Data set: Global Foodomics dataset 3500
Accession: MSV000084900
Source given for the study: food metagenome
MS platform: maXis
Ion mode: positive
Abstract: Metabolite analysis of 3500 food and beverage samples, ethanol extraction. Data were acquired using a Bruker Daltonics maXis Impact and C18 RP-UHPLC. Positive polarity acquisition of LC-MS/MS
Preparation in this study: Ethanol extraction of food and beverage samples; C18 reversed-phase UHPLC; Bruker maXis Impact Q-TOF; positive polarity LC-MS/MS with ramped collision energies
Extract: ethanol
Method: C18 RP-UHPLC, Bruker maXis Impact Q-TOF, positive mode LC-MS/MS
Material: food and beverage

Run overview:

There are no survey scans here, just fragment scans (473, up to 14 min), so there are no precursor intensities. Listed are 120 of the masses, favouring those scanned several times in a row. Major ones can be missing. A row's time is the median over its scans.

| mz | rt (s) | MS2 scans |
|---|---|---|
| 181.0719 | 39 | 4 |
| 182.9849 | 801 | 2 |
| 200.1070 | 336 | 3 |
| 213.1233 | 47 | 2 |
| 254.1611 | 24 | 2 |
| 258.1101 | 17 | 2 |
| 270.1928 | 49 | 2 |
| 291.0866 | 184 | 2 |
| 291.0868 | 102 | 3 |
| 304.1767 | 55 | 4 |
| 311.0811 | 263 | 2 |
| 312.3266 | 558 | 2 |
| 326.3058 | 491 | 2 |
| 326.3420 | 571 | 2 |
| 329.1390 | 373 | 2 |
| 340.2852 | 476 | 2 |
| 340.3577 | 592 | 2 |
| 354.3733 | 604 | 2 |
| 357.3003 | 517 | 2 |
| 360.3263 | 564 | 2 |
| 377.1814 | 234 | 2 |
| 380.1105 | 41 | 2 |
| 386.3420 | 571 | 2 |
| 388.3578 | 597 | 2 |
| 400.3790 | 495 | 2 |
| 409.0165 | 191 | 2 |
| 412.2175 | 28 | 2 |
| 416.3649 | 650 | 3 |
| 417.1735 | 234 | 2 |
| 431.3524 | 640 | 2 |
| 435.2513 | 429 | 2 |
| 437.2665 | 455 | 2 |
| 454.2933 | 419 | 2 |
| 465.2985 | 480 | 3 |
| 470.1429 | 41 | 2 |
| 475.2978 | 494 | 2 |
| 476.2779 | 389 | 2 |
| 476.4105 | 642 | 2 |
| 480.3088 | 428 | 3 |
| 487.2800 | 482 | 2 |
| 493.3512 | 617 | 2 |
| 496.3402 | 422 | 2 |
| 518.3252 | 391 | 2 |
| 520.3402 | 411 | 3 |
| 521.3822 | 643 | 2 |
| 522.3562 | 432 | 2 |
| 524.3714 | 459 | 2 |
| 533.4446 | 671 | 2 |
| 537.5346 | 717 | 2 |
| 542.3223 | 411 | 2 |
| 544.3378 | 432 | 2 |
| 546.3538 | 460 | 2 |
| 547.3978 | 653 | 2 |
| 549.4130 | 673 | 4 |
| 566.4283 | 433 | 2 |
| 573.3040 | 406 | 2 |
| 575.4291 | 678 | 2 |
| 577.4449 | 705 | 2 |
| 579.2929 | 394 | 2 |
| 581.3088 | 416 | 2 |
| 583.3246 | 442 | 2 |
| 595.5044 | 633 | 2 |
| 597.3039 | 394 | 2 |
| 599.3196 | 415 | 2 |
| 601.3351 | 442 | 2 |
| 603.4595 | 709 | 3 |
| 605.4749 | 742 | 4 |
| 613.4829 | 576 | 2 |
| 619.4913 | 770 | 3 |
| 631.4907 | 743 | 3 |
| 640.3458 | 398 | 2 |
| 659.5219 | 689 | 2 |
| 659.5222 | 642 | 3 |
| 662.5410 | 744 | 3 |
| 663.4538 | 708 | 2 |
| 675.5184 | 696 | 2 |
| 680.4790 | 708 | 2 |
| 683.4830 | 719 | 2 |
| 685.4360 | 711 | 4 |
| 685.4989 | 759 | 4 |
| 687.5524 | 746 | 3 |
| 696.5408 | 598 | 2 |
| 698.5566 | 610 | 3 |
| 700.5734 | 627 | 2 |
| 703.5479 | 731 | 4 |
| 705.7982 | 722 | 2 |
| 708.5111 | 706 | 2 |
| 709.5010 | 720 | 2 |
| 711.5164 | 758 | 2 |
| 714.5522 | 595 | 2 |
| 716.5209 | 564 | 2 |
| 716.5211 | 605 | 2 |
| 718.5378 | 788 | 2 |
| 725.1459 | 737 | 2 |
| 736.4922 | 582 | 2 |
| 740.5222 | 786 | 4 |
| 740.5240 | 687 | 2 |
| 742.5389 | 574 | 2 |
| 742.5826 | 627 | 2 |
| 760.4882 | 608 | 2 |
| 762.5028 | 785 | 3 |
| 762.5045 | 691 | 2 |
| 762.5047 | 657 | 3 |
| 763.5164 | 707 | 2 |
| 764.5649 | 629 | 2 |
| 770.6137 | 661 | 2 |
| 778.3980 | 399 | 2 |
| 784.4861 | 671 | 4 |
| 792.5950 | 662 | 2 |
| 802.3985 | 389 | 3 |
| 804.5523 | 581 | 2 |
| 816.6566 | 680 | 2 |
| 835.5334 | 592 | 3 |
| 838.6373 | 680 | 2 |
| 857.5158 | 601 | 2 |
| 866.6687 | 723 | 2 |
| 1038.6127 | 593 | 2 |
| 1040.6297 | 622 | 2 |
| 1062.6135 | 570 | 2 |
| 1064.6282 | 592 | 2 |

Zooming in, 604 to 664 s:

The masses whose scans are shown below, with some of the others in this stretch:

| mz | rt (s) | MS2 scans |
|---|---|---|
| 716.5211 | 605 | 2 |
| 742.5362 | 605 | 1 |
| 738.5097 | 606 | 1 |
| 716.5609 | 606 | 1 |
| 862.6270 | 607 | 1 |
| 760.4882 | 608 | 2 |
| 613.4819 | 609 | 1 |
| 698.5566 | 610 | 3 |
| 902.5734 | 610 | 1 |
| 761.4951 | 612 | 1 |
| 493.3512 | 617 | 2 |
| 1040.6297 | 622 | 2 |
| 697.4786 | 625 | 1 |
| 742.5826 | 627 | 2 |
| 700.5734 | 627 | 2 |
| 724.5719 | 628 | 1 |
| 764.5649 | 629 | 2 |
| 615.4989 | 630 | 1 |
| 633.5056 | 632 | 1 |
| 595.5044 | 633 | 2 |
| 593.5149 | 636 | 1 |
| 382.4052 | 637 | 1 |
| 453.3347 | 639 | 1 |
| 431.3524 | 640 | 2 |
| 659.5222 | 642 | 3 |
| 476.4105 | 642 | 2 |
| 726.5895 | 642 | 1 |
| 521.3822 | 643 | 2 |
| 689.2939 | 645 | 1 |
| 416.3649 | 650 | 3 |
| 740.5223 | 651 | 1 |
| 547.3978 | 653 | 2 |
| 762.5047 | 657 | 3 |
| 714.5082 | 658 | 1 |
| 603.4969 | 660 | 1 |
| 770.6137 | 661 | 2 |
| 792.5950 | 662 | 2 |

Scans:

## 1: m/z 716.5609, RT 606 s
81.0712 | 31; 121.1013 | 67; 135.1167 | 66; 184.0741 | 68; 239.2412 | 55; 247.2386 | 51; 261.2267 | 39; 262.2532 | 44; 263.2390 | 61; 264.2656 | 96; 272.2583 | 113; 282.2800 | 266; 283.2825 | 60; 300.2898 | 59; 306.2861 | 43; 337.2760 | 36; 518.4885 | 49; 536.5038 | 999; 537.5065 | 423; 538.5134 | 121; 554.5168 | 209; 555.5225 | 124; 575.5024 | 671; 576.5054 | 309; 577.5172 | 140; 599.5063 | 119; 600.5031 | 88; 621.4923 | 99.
Small ions: 135.1167 C10H15+, 121.1013 C9H13+. No formula scored well. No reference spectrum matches.

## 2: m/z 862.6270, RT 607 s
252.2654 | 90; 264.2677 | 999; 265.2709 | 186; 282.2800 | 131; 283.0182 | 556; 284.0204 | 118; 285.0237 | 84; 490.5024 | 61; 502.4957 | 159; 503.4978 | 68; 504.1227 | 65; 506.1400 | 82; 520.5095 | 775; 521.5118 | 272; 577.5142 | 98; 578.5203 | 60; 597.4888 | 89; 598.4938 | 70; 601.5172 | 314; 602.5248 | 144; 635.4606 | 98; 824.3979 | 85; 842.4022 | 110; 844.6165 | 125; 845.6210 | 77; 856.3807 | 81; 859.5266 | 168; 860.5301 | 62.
Likely the lipid Hex2Cer 34:1;O2 (C46H87NO13, [M+H]+).
Peak formulas, by exact mass: m/z 844.6165 C46H86NO12+ (loss of H2O); m/z 602.5248 C39H70O4+•; m/z 520.5095 C34H66NO2+; m/z 282.2800 C18H36NO+; m/z 264.2677 C18H34N+

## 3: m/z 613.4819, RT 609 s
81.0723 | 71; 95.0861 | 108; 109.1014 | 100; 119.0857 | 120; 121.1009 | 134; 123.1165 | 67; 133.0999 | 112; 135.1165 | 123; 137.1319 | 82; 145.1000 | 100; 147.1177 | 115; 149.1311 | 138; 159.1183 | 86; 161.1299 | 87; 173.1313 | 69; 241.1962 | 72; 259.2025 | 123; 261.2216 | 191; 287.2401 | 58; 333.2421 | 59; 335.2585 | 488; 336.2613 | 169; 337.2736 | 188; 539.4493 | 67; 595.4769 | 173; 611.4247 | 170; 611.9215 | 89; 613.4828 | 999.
Ion C39H65O5+, likely [M+H]+ of C39H64O5; structure open. Class: Glycerolipids. This scan alone may not settle the call.
Peak formulas, by exact mass: m/z 613.4828 C39H65O5+ precursor; m/z 337.2736 C21H37O3+; m/z 335.2585 C21H35O3+; m/z 333.2421 C21H33O3+; m/z 261.2216 C18H29O+; m/z 147.1177 C11H15+; m/z 137.1319 C10H17+; m/z 135.1165 C10H15+; m/z 123.1165 C9H15+; m/z 121.1009 C9H13+; m/z 119.0857 C9H11+; m/z 109.1014 C8H13+; m/z 95.0861 C7H11+

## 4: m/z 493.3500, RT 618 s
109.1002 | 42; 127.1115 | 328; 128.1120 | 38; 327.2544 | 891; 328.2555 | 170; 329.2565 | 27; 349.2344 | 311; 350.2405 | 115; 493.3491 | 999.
Best ion formula, uncertain: C27H50NaO6+.

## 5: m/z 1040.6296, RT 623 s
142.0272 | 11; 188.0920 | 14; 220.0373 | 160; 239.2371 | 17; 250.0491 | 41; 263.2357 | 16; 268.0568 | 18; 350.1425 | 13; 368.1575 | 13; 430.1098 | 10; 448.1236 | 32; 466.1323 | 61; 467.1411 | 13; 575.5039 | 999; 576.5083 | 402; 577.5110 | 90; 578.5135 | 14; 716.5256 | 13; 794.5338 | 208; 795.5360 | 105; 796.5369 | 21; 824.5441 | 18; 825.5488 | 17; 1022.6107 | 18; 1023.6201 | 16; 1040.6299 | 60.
Ion C51H95NO18P+, likely [M+H]+ of C51H94NO18P; structure open.
Peak formulas, by exact mass: m/z 1040.6299 C51H95NO18P+ precursor; m/z 795.5360 C41H80O12P+; m/z 794.5338 C48H74O9+•; m/z 575.5039 C37H67O4+; m/z 466.1323 C14H29NO14P+; m/z 250.0491 C15H8NO3+; m/z 220.0373 C7H11NO5P+

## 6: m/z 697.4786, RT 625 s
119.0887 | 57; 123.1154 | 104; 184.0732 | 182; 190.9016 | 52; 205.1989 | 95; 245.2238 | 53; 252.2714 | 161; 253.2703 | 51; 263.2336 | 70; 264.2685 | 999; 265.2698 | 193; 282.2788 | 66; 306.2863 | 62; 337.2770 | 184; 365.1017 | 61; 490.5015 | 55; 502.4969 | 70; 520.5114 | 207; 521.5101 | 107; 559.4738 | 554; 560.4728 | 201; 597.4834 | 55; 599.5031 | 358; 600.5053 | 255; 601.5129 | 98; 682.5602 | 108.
Best ion formula, uncertain: C39H70O8P+. This scan alone may not settle the call.

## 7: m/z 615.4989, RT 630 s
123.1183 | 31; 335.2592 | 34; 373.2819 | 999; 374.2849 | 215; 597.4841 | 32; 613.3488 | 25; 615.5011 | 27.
The ion is C39H67O5+. This scan alone may not settle the call. Much of the strong signal is not assigned to this ion.

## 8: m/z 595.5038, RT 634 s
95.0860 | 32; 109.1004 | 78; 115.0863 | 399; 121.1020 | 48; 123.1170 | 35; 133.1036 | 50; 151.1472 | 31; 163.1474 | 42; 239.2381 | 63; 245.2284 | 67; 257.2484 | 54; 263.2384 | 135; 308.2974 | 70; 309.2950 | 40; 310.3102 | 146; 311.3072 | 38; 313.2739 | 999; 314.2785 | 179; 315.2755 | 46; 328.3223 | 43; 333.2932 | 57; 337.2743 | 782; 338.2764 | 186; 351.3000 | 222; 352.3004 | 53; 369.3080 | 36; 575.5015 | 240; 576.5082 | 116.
Ion C35H67N2O5+, likely [M+H]+ of C35H66N2O5; structure open. Class: Carboxylic acids and derivatives. This scan alone may not settle the call.
Peak formulas, by exact mass: m/z 351.3000 C21H39N2O2+; m/z 337.2743 C21H37O3+; m/z 313.2739 C19H37O3+; m/z 310.3102 C20H40NO+; m/z 163.1474 C12H19+; m/z 121.1020 C9H13+; m/z 115.0863 C5H11N2O+; m/z 109.1004 C8H13+
Ranked candidates for C35H66N2O5 [M+H]+: CCCCC=CCCCCCCCC(=O)OC(CCCCCCCC)CCCCCCC(=O)NC(CCCN)C(=O)O (0.20); CCCCCCCCCCCCCC(CC(=O)NC1CCCNC1=O)OC(=O)CC(O)CCCCCCCCCCC (in silico) (0.04); CCCCC=CCCCCCCCC(=O)OC(CCCCCCCCCCCCC)CC(=O)NC(CCCN)C(=O)O (in silico) (0.03); not listed (0.73)

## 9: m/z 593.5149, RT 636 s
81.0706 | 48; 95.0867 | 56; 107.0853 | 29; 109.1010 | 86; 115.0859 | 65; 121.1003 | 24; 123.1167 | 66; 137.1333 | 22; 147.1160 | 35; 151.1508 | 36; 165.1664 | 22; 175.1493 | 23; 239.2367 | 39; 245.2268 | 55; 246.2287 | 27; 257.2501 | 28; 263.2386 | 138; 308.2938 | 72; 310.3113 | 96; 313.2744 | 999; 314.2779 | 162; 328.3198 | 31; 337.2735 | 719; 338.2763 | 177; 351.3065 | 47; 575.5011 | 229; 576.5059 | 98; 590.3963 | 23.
Best ion formula, uncertain: C37H69O5+.
Peak formulas, by exact mass: m/z 575.5011 C37H67O4+ (loss of H2O); m/z 337.2735 C21H37O3+; m/z 313.2744 C19H37O3+; m/z 245.2268 C18H29+; m/z 123.1167 C9H15+; m/z 109.1010 C8H13+; m/z 81.0706 C6H9+

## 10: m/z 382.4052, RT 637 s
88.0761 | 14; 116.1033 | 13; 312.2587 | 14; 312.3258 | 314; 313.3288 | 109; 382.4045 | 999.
Ion C25H52NO+, likely [M+H]+ of C25H51NO; structure open.
Peak formulas, by exact mass: m/z 382.4045 C25H52NO+ precursor; m/z 312.3258 C20H42NO+ (loss of C5H10); m/z 88.0761 C4H10NO+
Ranked candidates for C25H51NO [M+H]+: amylamine-C20:0, CCCCCCCCCCCCCCCCCCCC(=O)NCCCCC (0.14); CCCCCCCCCCCCCCCCCCCC(=O)NCC(C)CC (in silico) (0.06); CCCCCCCCCCCCCCCCCCCC(=O)NCCC(C)C (in silico) (0.03); not listed (0.77)

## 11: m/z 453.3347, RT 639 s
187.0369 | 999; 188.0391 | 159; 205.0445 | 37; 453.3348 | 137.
Best ion formula, uncertain: C28H46NaO3+.
Peak formulas, by exact mass: m/z 453.3348 C28H46NaO3+ precursor; m/z 187.0369 C9H8NaO3+
Ranked candidates for C28H46O3 [M+Na]+: Cc1c(O)cc2c(c1C=O)OC(C)(CCCC(C)CCCC(C)CCCC(C)C)CC2 (0.11); Cc1cc(O)c(C=O)c2c1OC(C)(CCCC(C)CCCC(C)CCCC(C)C)CC2 (0.10); CC(=O)c1c(O)ccc2c1OC(C)(CCCC(C)CCCC(C)CCCC(C)C)CC2 (0.06); CC(=O)c1cc2c(cc1O)OC(C)(CCCC(C)CCCC(C)CCCC(C)C)CC2 (0.04); not listed (0.69)

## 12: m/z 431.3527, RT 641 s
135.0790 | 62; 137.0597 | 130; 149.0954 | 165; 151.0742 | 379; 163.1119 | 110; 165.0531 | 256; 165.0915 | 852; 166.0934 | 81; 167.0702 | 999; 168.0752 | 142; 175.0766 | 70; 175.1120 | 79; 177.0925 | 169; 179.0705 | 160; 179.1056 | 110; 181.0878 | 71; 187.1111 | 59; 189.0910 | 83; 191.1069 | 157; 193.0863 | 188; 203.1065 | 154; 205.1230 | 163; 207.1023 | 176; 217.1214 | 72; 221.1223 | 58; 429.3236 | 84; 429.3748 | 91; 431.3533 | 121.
Best ion formula, uncertain: C28H47O3+.
Peak formulas, by exact mass: m/z 431.3533 C28H47O3+ precursor; m/z 217.1214 C14H17O2+; m/z 207.1023 C12H15O3+; m/z 205.1230 C13H17O2+; m/z 203.1065 C13H15O2+; m/z 193.0863 C11H13O3+; m/z 191.1069 C12H15O2+; m/z 189.0910 C12H13O2+; m/z 187.1111 C13H15O+; m/z 179.1056 C11H15O2+; m/z 179.0705 C10H11O3+; m/z 175.1120 C12H15O+; m/z 167.0702 C9H11O3+; m/z 165.0915 C10H13O2+; m/z 163.1119 C11H15O+; m/z 149.0954 C10H13O+; m/z 137.0597 C8H9O2+
Ranked candidates for C28H46O3 [M+H]+: CC1=C(C)C2=C(CCC(C)(CCCC(C)CCCC(C)CCCC(C)C)O2)C(=O)C1=O (0.11); CC(=CCC1=C(O)C(C)=C(C)C(=O)C1=O)CCCC(C)CCCC(C)CCCC(C)C (0.06); Cc1c(O)cc2c(c1C)OC(C)(CCCC(C)CCCC(C)CCCC(C)C)CC2=O (0.05); Cc1c(O)cc2c(c1C=O)OC(C)(CCCC(C)CCCC(C)CCCC(C)C)CC2 (0.03); not listed (0.75)

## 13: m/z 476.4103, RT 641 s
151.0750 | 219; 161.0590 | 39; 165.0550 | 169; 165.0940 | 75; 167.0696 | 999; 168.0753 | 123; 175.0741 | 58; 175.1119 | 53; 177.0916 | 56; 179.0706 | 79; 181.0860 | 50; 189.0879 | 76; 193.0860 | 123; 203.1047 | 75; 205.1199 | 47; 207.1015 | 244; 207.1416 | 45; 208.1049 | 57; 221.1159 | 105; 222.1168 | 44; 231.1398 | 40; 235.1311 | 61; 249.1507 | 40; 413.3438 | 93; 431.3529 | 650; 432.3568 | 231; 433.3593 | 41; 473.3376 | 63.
Neutral losses: C2H7N to 431.3529. Ranked ion formulas (unconfirmed): C30H54NO3+ 0.84. The first would be C30H53NO3 as [M+H]+. Under C30H54NO3+: fragment formulas: 431.3529 C28H47O3+, 207.1015 C12H15O3+, 193.0860 C11H13O3+, 181.0860 C10H13O3+, 179.0706 C10H11O3+, 177.0916 C11H13O2+, 175.1119 C12H15O+, 167.0696 C9H11O3+, 165.0550 C9H9O3+, 151.0750 C9H11O2+. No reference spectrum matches.

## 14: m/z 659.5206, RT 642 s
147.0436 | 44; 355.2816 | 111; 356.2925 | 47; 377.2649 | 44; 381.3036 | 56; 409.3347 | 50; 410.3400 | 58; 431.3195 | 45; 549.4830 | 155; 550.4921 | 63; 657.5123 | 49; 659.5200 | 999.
Best ion formula, uncertain: C39H72NaO6+.
Peak formulas, by exact mass: m/z 659.5200 C39H72NaO6+ precursor; m/z 549.4830 C33H66NaO4+; m/z 377.2649 C21H38NaO4+; m/z 355.2816 C19H40NaO4+; m/z 147.0436 C9H7O2+

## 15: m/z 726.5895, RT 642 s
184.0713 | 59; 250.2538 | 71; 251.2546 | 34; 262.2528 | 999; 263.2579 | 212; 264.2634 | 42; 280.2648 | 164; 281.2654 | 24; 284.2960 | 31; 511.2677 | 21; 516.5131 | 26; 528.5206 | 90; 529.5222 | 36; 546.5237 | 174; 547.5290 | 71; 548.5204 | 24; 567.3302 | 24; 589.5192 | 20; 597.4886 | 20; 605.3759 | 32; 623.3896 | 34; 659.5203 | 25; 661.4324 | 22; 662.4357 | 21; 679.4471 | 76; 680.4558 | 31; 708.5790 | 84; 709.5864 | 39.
Tentatively the lipid HexCer 36:2;O2 (C42H79NO8, [M+H]+). This scan alone may not settle the call.
Peak formulas, by exact mass: m/z 708.5790 C42H78NO7+ (loss of H2O); m/z 546.5237 C36H68NO2+; m/z 262.2528 C18H32N+

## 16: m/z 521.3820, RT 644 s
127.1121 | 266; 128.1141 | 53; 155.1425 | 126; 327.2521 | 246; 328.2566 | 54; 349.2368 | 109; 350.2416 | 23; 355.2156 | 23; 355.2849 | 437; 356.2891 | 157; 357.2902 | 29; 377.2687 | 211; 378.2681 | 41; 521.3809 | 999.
Best ion formula, uncertain: C29H54NaO6+.
Peak formulas, by exact mass: m/z 521.3809 C29H54NaO6+ precursor; m/z 355.2849 C21H39O4+; m/z 327.2521 C19H35O4+; m/z 155.1425 C10H19O+; m/z 127.1121 C8H15O+

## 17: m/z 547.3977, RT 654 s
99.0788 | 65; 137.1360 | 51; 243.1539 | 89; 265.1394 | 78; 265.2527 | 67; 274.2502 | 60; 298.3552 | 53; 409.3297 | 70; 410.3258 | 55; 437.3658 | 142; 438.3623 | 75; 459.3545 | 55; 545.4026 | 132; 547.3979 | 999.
The ion is C31H56NaO6+. This scan alone may not settle the call.

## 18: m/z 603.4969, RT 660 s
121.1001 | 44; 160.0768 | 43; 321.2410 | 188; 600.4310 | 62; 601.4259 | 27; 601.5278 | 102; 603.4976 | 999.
Best ion formula, uncertain: C36H68NaO5+. This scan alone may not settle the call.

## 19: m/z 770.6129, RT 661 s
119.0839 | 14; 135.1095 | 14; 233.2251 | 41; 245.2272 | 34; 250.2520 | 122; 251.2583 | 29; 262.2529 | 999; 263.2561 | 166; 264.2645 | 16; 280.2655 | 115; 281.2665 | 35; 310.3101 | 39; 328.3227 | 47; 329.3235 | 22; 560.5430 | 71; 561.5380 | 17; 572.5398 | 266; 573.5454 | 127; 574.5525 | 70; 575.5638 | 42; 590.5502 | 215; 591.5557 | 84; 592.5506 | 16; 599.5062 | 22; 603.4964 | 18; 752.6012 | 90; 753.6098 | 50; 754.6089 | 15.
[M+H]+ of HexCer 38:2;O3, C44H83NO9.
Peak formulas, by exact mass: m/z 752.6012 C44H82NO8+ (loss of H2O); m/z 590.5502 C38H72NO3+; m/z 572.5398 C38H70NO2+; m/z 262.2529 C18H32N+; m/z 250.2520 C17H32N+

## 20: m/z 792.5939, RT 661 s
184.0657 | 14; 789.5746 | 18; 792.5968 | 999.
Comes out with scan 19, and the two masses fit one molecule, C44H83NO9, as [M+H]+ there and [M+Na]+ here. The ion is then C44H83NNaO9+.

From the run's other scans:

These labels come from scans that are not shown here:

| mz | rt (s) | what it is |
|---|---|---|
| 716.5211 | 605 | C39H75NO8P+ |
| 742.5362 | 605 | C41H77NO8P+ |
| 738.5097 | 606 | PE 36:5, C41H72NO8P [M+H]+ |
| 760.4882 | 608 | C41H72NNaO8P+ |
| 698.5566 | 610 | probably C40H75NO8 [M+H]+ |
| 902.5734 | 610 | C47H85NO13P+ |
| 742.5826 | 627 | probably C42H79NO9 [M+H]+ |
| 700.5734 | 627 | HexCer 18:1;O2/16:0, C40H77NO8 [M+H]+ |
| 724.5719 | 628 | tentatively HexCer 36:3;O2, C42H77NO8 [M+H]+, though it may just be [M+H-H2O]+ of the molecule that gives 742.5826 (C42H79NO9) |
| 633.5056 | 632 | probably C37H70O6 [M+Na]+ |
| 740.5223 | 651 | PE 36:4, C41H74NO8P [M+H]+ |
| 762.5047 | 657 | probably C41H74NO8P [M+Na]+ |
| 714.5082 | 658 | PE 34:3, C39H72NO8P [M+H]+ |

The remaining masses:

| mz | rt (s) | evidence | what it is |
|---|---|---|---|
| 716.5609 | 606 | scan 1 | no label |
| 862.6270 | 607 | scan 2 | likely Hex2Cer 34:1;O2, C46H87NO13 [M+H]+ |
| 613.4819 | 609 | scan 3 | probably C39H64O5 [M+H]+ |
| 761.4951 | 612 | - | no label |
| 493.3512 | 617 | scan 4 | tentatively C27H50NaO6+ |
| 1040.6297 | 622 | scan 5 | probably C51H94NO18P [M+H]+ |
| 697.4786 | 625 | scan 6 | tentatively C39H70O8P+ |
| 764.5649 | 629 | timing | probably [M+Na]+ of the molecule that gives 742.5826 (C42H79NO9) |
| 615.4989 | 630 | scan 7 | probably C39H67O5+ (the spectrum may be mixed) |
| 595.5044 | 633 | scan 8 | probably C35H66N2O5 [M+H]+ |
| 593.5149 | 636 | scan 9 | tentatively C37H69O5+ |
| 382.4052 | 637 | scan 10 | probably C25H51NO [M+H]+ |
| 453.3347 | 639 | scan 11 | tentatively C28H46NaO3+ |
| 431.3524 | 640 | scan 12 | tentatively C28H47O3+ |
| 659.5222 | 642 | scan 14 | tentatively C39H72NaO6+ |
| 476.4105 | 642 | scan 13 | no label |
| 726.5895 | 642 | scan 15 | tentatively HexCer 36:2;O2, C42H79NO8 [M+H]+ |
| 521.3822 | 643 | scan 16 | tentatively C29H54NaO6+ |
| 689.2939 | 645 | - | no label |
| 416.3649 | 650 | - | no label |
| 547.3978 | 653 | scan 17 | probably C31H56NaO6+ |
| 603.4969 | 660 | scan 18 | tentatively C36H68NaO5+ |
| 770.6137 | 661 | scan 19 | HexCer 38:2;O3, C44H83NO9 [M+H]+ |
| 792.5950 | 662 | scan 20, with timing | probably [M+Na]+ of the molecule that gives 770.6137 (HexCer 38:2;O3) |

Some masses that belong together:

- At 627 s, 2 masses probably come from one molecule, C42H79NO9: 742.5826 [M+H]+ and 764.5649 [M+Na]+.
- At 661 s, 2 masses probably come from one molecule, HexCer 38:2;O3 (C44H83NO9): 770.6137 [M+H]+ and 792.5950 [M+Na]+.